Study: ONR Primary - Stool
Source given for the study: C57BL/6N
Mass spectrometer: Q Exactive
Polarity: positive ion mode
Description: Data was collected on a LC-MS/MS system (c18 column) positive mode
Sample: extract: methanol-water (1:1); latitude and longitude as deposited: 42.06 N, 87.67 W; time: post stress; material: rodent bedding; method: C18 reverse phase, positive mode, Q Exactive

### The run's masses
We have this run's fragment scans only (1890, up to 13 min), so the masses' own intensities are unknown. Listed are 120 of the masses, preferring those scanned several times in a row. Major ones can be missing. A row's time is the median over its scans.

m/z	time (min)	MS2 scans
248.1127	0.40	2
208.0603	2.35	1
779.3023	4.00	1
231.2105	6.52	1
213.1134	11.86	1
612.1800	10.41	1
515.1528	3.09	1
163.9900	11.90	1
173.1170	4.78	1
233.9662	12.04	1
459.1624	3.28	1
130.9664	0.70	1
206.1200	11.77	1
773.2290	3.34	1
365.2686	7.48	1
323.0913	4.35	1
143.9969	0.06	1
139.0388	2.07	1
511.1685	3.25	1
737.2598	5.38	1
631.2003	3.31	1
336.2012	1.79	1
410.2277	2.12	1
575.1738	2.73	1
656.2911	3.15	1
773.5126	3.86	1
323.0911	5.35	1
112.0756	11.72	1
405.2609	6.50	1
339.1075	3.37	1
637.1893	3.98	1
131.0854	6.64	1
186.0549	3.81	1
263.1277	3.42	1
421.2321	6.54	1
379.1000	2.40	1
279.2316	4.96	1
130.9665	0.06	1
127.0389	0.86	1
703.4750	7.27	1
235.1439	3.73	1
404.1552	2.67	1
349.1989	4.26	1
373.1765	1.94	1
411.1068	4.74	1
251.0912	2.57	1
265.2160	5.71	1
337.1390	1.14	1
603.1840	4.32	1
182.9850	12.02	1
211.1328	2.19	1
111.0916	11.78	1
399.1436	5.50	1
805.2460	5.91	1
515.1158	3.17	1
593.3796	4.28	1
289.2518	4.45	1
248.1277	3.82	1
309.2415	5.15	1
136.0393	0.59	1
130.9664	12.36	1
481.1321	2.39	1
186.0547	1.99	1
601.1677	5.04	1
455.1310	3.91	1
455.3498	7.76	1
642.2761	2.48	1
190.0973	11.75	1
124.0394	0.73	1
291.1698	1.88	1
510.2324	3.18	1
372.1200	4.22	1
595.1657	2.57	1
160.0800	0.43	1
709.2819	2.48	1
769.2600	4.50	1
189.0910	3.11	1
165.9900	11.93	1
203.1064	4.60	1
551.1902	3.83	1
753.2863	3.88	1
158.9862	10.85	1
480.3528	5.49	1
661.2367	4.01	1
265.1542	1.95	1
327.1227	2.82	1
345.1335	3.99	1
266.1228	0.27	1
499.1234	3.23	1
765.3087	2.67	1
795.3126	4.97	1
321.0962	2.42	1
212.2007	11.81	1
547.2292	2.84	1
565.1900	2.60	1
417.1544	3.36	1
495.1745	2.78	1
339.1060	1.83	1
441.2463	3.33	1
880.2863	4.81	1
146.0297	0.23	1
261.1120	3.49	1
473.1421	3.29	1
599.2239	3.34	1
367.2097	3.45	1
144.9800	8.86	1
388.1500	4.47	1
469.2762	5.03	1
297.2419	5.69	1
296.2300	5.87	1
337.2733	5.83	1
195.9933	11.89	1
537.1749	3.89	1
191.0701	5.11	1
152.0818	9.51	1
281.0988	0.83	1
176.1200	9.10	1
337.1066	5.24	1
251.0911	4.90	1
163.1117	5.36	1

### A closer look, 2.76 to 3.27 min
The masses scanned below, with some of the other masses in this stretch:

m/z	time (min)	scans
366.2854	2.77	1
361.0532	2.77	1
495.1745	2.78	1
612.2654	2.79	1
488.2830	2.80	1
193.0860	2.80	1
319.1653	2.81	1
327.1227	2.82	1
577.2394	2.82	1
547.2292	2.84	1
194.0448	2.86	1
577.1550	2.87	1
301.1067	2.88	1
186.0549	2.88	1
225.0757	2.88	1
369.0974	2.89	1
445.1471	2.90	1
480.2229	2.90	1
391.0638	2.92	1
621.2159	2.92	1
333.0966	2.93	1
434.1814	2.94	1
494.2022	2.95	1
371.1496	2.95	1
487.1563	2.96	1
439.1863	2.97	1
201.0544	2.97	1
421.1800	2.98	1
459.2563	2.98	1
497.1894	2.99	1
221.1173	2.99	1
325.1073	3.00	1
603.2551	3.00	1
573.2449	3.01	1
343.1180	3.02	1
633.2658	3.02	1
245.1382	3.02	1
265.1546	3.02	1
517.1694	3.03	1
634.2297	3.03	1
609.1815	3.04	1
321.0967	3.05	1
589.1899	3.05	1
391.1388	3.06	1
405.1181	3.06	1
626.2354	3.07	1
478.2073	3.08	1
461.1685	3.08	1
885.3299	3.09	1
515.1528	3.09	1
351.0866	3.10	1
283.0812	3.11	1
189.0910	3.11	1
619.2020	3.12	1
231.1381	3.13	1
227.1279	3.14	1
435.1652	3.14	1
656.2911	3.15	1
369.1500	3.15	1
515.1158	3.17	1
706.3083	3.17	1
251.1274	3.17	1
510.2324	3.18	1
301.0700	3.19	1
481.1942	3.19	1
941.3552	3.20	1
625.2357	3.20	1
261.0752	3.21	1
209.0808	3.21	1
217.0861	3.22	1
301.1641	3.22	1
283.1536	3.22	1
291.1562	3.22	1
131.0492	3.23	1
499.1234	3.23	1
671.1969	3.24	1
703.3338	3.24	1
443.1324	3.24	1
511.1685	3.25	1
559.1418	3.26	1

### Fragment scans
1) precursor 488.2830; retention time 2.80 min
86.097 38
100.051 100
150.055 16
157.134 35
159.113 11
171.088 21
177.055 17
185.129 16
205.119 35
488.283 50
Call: By mass alone: 171.088 C6H11N4O2+, 159.113 C7H15N2O2+, 157.134 C8H17N2O+, 100.051 C3H6N3O+, 86.097 C5H12N+. Commonly read as 86.097 (leucine or isoleucine immonium), though other structures fit. No confident formula. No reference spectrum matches.

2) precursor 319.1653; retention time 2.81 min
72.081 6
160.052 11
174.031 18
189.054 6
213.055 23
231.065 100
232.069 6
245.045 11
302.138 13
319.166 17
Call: Ion C17H23N2O4+, likely [M+H]+ of C17H22N2O4; structure open.

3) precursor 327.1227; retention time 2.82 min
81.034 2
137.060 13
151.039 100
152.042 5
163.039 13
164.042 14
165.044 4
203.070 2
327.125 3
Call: Ion C19H19O5+, likely [M+H]+ of C19H18O5; structure open.

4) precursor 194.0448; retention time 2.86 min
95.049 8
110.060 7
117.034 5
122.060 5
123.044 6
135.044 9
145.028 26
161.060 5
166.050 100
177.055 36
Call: Losses from the precursor: CO to 166.050. Peaks explained: 166.050 C8H8NO3+, 135.044 C8H7O2+, 95.049 C6H7O+. Ion formula C9H8NO4+; adduct and structure open.

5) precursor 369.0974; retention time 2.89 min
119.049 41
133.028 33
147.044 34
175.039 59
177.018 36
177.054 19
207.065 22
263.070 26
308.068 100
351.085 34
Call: Assigned product ions: 177.018 C9H5O4+, 175.039 C10H7O3+, 119.049 C8H7O+. Best ion formula, uncertain: C20H17O7+.

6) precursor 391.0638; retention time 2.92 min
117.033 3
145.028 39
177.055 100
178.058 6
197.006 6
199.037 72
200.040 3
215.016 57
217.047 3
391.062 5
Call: Ion C16H16NaO10+, likely [M+Na]+ of C16H16O10; structure open.
Ranked candidates for C16H16O10 [M+Na]+: COc1cc(C=CC(=O)OC(=O)CC(O)(CC(=O)O)C(=O)O)ccc1O (0.21) | COc1cc(C=CC(=O)OC(C(=O)O)C(CC(=O)O)C(=O)O)ccc1O (in silico) (0.09) | not listed (0.70)

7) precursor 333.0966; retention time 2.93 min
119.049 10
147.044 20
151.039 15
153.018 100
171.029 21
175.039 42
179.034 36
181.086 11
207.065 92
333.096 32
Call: Fragments: 207.065 C11H11O4+, 153.018 C7H5O4+. Tentatively COc1cc(C2CC(=O)c3c(O)cc(O)cc3O2)cc(OC)c1O or a related isomer (C17H16O7, [M+H]+).
Ranked candidates for C17H16O7 [M+H]+: COc1cc(C2CC(=O)c3c(O)cc(O)cc3O2)cc(OC)c1O (0.41) | COc1cc(C2CC(=O)c3c(O)cc(O)cc3O2)cc(O)c1OC (0.19) | not listed (0.40)

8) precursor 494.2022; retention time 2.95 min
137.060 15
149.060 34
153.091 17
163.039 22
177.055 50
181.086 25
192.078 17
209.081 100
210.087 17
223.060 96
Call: Ion C24H32NO10+, likely [M+NH4]+ of C24H28O10; structure open.
Ranked candidates for C24H28O10 [M+NH4]+: COc1cc(C(=O)C(COC(C)=O)Oc2c(OC)cc(C)cc2OC)cc(OC)c1OC(C)=O (0.08) | COc1cc(C(OC(C)=O)C(C)Oc2c(OC)cc(C=CC(=O)O)cc2OC)cc(OC)c1O (in silico) (0.04) | not listed (0.88)

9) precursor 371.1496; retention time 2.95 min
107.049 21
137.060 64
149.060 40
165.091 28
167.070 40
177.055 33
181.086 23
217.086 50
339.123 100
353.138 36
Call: Assigned product ions: 339.123 C20H19O5+, 217.086 C13H13O3+, 137.060 C8H9O2+. Ion formula C21H23O6+; adduct and structure open.

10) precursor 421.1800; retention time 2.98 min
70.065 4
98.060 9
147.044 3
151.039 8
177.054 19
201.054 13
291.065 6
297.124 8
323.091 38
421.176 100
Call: By mass alone: 98.060 C5H8NO+, 70.065 C4H8N+. No confident formula. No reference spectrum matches.

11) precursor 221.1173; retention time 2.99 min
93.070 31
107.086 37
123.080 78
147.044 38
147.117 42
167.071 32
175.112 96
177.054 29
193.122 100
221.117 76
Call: Fragments: 193.122 C12H17O2+, 175.112 C12H15O+, 123.080 C8H11O+. Ion formula C13H17O3+; adduct and structure open.

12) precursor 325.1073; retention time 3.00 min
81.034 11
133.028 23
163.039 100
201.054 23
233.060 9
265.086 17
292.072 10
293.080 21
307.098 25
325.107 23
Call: Ion formula C19H17O5+; adduct and structure open.

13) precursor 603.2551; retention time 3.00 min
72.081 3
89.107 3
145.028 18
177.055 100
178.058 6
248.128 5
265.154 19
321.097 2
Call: Ion formula C30H39N2O11+; adduct and structure open.

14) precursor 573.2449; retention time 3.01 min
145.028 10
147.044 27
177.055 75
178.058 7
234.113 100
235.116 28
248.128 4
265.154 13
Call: No confident formula. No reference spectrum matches.

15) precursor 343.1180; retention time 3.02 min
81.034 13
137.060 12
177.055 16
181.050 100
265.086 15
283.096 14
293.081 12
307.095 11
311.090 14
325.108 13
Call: Ion formula C19H19O6+; adduct and structure open.

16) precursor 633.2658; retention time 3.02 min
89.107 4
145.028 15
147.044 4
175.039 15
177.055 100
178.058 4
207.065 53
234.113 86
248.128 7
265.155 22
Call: Ion formula C31H41N2O12+; adduct and structure open.

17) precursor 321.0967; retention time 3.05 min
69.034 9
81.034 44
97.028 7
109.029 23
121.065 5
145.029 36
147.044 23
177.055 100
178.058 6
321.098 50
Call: Fragments: 177.055 C10H9O3+, 145.029 C9H5O2+, 81.034 C5H5O+. Ion formula C16H17O7+; adduct and structure open. Likely class: Cinnamic acids and derivatives.

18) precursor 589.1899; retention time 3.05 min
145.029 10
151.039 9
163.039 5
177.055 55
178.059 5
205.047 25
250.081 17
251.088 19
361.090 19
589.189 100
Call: Peaks explained: 205.047 C9H10NaO4+, 177.055 C10H9O3+. Ion C27H34NaO13+, likely [M+Na]+ of C27H34O13; structure open.
Ranked candidates for C27H34O13 [M+Na]+: COc1cc(C=CC(=O)OCC2OC(Oc3c(OC)cc(CC(O)CO)cc3OC)C(O)C(O)C2O)ccc1O (in silico) (0.14) | not listed (0.86)

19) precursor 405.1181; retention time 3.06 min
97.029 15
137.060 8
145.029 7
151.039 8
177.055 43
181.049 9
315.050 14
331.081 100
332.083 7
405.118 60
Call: Best ion formula, uncertain: C20H21O9+.

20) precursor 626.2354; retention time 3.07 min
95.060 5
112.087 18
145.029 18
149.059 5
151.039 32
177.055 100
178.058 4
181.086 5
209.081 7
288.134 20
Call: By mass alone: 112.087 C5H10N3+, 95.060 C5H7N2+. No confident formula. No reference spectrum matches.

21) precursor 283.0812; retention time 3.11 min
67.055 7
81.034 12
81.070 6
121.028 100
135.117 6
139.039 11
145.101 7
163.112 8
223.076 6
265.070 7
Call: Ion formula C13H15O7+; adduct and structure open.

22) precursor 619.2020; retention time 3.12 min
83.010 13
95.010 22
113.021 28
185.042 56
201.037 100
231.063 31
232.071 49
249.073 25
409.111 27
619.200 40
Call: Ion C28H36NaO14+, likely [M+Na]+ of C28H36O14; structure open.

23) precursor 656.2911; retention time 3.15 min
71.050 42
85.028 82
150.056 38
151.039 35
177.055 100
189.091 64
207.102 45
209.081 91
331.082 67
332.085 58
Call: Best ion formula, uncertain: C31H46NO14+.

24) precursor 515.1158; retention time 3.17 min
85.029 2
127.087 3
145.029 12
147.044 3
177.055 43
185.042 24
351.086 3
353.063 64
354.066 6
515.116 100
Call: Ion C23H24NaO12+, likely [M+Na]+ of C23H24O12; structure open.

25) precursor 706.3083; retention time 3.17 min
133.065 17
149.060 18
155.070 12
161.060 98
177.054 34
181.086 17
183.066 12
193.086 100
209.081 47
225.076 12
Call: Ion C35H48NO14+, likely [M+NH4]+ of C35H44O14; structure open.

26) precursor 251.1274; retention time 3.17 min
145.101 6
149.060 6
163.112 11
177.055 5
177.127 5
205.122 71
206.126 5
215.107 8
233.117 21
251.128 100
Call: Assigned ions: 233.117 C14H17O3+, 205.122 C13H17O2+. Ion C14H19O4+, likely [M+H]+ of C14H18O4; structure open.
Ranked candidates for C14H18O4 [M+H]+: Penicillone A, CC1C2CCC(=O)C3C(=O)C1(C)C(=O)C(C)(O)C32 (0.35) | CC1(C)CC2CC(C(=O)O)=C3COC(=O)CC32C1 (0.05) | Hydroxy-spiciferinone, CCC1(C)C(=O)C=C2C(C)=C(C)OCC2(O)C1=O (0.04) | not listed (0.56)

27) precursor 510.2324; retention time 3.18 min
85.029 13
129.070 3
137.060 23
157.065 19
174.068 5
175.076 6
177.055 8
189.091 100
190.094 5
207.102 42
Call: Ion C25H36NO10+, likely [M+NH4]+ of C25H32O10; structure open.
Ranked candidates for C25H32O10 [M+NH4]+: COc1cc(C2c3cc(O)ccc3CC(CO)C2COC2OC(CO)C(O)C(O)C2O)ccc1O (0.06) | Schizandriside, COc1cc(C2c3cc(O)c(OC)cc3CC(CO)C2COC2OCC(O)C(O)C2O)ccc1O (0.04) | not listed (0.90)

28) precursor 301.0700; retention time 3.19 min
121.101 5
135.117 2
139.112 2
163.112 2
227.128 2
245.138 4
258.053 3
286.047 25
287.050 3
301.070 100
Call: Ion formula C16H13O6+; adduct and structure open.

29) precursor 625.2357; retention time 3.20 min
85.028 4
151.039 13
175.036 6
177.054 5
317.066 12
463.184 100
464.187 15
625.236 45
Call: Losses from the precursor: C6H10O5 to 463.184. Best ion formula, uncertain: C30H38N2NaO11+. This ion alone may not settle the call.

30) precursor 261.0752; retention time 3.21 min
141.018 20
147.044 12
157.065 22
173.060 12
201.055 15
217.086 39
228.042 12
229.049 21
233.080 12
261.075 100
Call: Assigned product ions: 229.049 C13H9O4+, 217.086 C13H13O3+, 157.065 C11H9O+, 141.018 C6H5O4+. Ion C14H13O5+, likely [M+H]+ of C14H12O5; structure open.
Ranked candidates for C14H12O5 [M+H]+: COc1cc2cc3c(cc2c(OC)c1O)COC3=O (0.13) | not listed (0.87)

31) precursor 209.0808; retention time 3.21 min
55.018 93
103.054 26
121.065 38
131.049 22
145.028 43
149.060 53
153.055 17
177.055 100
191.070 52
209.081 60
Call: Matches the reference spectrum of Sinapaldehyde. Formula C11H12O4, ion [M+H]+, structure COc1cc(C=CC=O)cc(OC)c1O.

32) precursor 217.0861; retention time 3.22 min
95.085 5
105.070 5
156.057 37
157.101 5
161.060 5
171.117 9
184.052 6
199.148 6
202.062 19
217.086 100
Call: Ion formula C13H13O3+; adduct and structure open.

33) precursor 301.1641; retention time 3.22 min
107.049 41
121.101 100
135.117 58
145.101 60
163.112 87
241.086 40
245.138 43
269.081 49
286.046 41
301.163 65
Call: Ion formula C15H25O6+; adduct and structure open.

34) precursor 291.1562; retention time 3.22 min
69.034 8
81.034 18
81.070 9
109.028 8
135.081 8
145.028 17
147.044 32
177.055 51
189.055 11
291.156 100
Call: Best ion formula, uncertain: C15H24NaO4+. A better scan would help confirm this.

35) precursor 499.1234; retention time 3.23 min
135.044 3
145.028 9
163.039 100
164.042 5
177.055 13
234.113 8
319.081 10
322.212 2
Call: Tentatively Isochlorogenic acid A, O=C(C=Cc1ccc(O)c(O)c1)OC1CC(O)(C(=O)O)CC(OC(=O)C=Cc2ccc(O)c(O)c2)C1O (C25H24O12, [M+H-H2O]+). Likely class: Organooxygen compounds.
Ranked candidates: Isochlorogenic acid A, O=C(C=Cc1ccc(O)c(O)c1)OC1CC(O)(C(=O)O)CC(OC(=O)C=Cc2ccc(O)c(O)c2)C1O as [M+H-H2O]+ (0.64) | 3,4-di-O-caffeoylquinic acid, O=C(C=Cc1ccc(O)c(O)c1)OC1CC(O)(C(=O)O)CC(O)C1OC(=O)C=Cc1ccc(O)c(O)c1 as [M+H-H2O]+ (0.06) | Cynarin, O=C(C=Cc1ccc(O)c(O)c1)OC1CC(OC(=O)C=Cc2ccc(O)c(O)c2)(C(=O)O)CC(O)C1O as [M+H-H2O]+ (0.06) | 3,4-Dicaffeoyl-1,5-quinolactone, O=C(C=Cc1ccc(O)c(O)c1)OC1CC2(O)CC(OC2=O)C1OC(=O)C=Cc1ccc(O)c(O)c1 as [M+H]+ (0.05) | not listed (0.19)

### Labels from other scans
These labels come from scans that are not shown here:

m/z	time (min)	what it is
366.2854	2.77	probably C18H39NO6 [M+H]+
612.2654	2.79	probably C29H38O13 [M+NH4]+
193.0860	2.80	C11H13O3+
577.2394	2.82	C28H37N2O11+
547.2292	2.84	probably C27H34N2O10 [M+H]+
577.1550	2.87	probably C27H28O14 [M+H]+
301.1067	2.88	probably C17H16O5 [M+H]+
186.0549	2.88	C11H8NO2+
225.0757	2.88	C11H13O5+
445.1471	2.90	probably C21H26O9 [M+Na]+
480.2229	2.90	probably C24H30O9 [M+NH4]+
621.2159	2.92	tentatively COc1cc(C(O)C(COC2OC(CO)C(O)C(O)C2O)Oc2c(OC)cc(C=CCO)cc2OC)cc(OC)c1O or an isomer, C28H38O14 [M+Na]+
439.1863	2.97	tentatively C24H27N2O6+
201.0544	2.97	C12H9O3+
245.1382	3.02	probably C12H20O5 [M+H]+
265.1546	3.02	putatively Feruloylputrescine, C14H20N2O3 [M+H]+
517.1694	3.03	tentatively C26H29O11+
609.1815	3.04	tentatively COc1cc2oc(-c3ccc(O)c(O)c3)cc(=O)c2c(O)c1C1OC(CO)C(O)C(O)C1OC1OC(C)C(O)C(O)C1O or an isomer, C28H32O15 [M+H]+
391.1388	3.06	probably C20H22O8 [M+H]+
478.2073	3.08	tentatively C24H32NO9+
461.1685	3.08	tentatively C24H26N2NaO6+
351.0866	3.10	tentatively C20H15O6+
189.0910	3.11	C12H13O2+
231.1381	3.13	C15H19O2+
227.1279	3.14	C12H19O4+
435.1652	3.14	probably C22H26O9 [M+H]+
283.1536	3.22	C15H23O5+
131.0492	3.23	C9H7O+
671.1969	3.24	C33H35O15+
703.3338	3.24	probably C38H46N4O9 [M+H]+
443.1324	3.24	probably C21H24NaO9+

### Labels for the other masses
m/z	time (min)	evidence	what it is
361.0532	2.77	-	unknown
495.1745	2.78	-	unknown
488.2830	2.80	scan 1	unknown
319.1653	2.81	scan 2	probably C17H22N2O4 [M+H]+
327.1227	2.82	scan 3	probably C19H18O5 [M+H]+
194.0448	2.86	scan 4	C9H8NO4+
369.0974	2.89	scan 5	tentatively C20H17O7+
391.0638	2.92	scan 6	probably C16H16O10 [M+Na]+
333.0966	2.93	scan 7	tentatively COc1cc(C2CC(=O)c3c(O)cc(O)cc3O2)cc(OC)c1O or an isomer, C17H16O7 [M+H]+
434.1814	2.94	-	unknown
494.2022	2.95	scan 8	probably C24H28O10 [M+NH4]+
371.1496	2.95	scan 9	C21H23O6+
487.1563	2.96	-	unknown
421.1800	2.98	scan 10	unknown
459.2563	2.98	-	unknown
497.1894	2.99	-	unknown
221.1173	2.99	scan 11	C13H17O3+
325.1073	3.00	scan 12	C19H17O5+
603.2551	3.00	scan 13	C30H39N2O11+
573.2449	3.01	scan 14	unknown
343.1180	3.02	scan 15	C19H19O6+
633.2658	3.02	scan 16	C31H41N2O12+
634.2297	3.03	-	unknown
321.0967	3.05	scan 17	C16H17O7+
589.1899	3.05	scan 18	probably C27H34O13 [M+Na]+
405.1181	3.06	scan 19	tentatively C20H21O9+
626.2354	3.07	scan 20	unknown
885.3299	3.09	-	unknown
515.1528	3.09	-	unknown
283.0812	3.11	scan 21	C13H15O7+
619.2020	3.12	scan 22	probably C28H36O14 [M+Na]+
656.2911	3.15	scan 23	tentatively C31H46NO14+
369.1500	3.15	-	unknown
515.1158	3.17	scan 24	probably C23H24O12 [M+Na]+
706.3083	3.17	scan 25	probably C35H44O14 [M+NH4]+
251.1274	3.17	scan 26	probably C14H18O4 [M+H]+
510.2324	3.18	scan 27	probably C25H32O10 [M+NH4]+
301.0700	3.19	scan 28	C16H13O6+
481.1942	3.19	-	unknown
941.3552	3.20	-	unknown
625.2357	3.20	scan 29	tentatively C30H38N2NaO11+
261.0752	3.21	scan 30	probably C14H12O5 [M+H]+
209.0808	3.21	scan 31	putatively Sinapaldehyde, C11H12O4 [M+H]+
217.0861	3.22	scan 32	C13H13O3+
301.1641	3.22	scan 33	C15H25O6+
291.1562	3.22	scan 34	tentatively C15H24NaO4+
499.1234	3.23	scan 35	tentatively Isochlorogenic acid A, C25H24O12 [M+H-H2O]+
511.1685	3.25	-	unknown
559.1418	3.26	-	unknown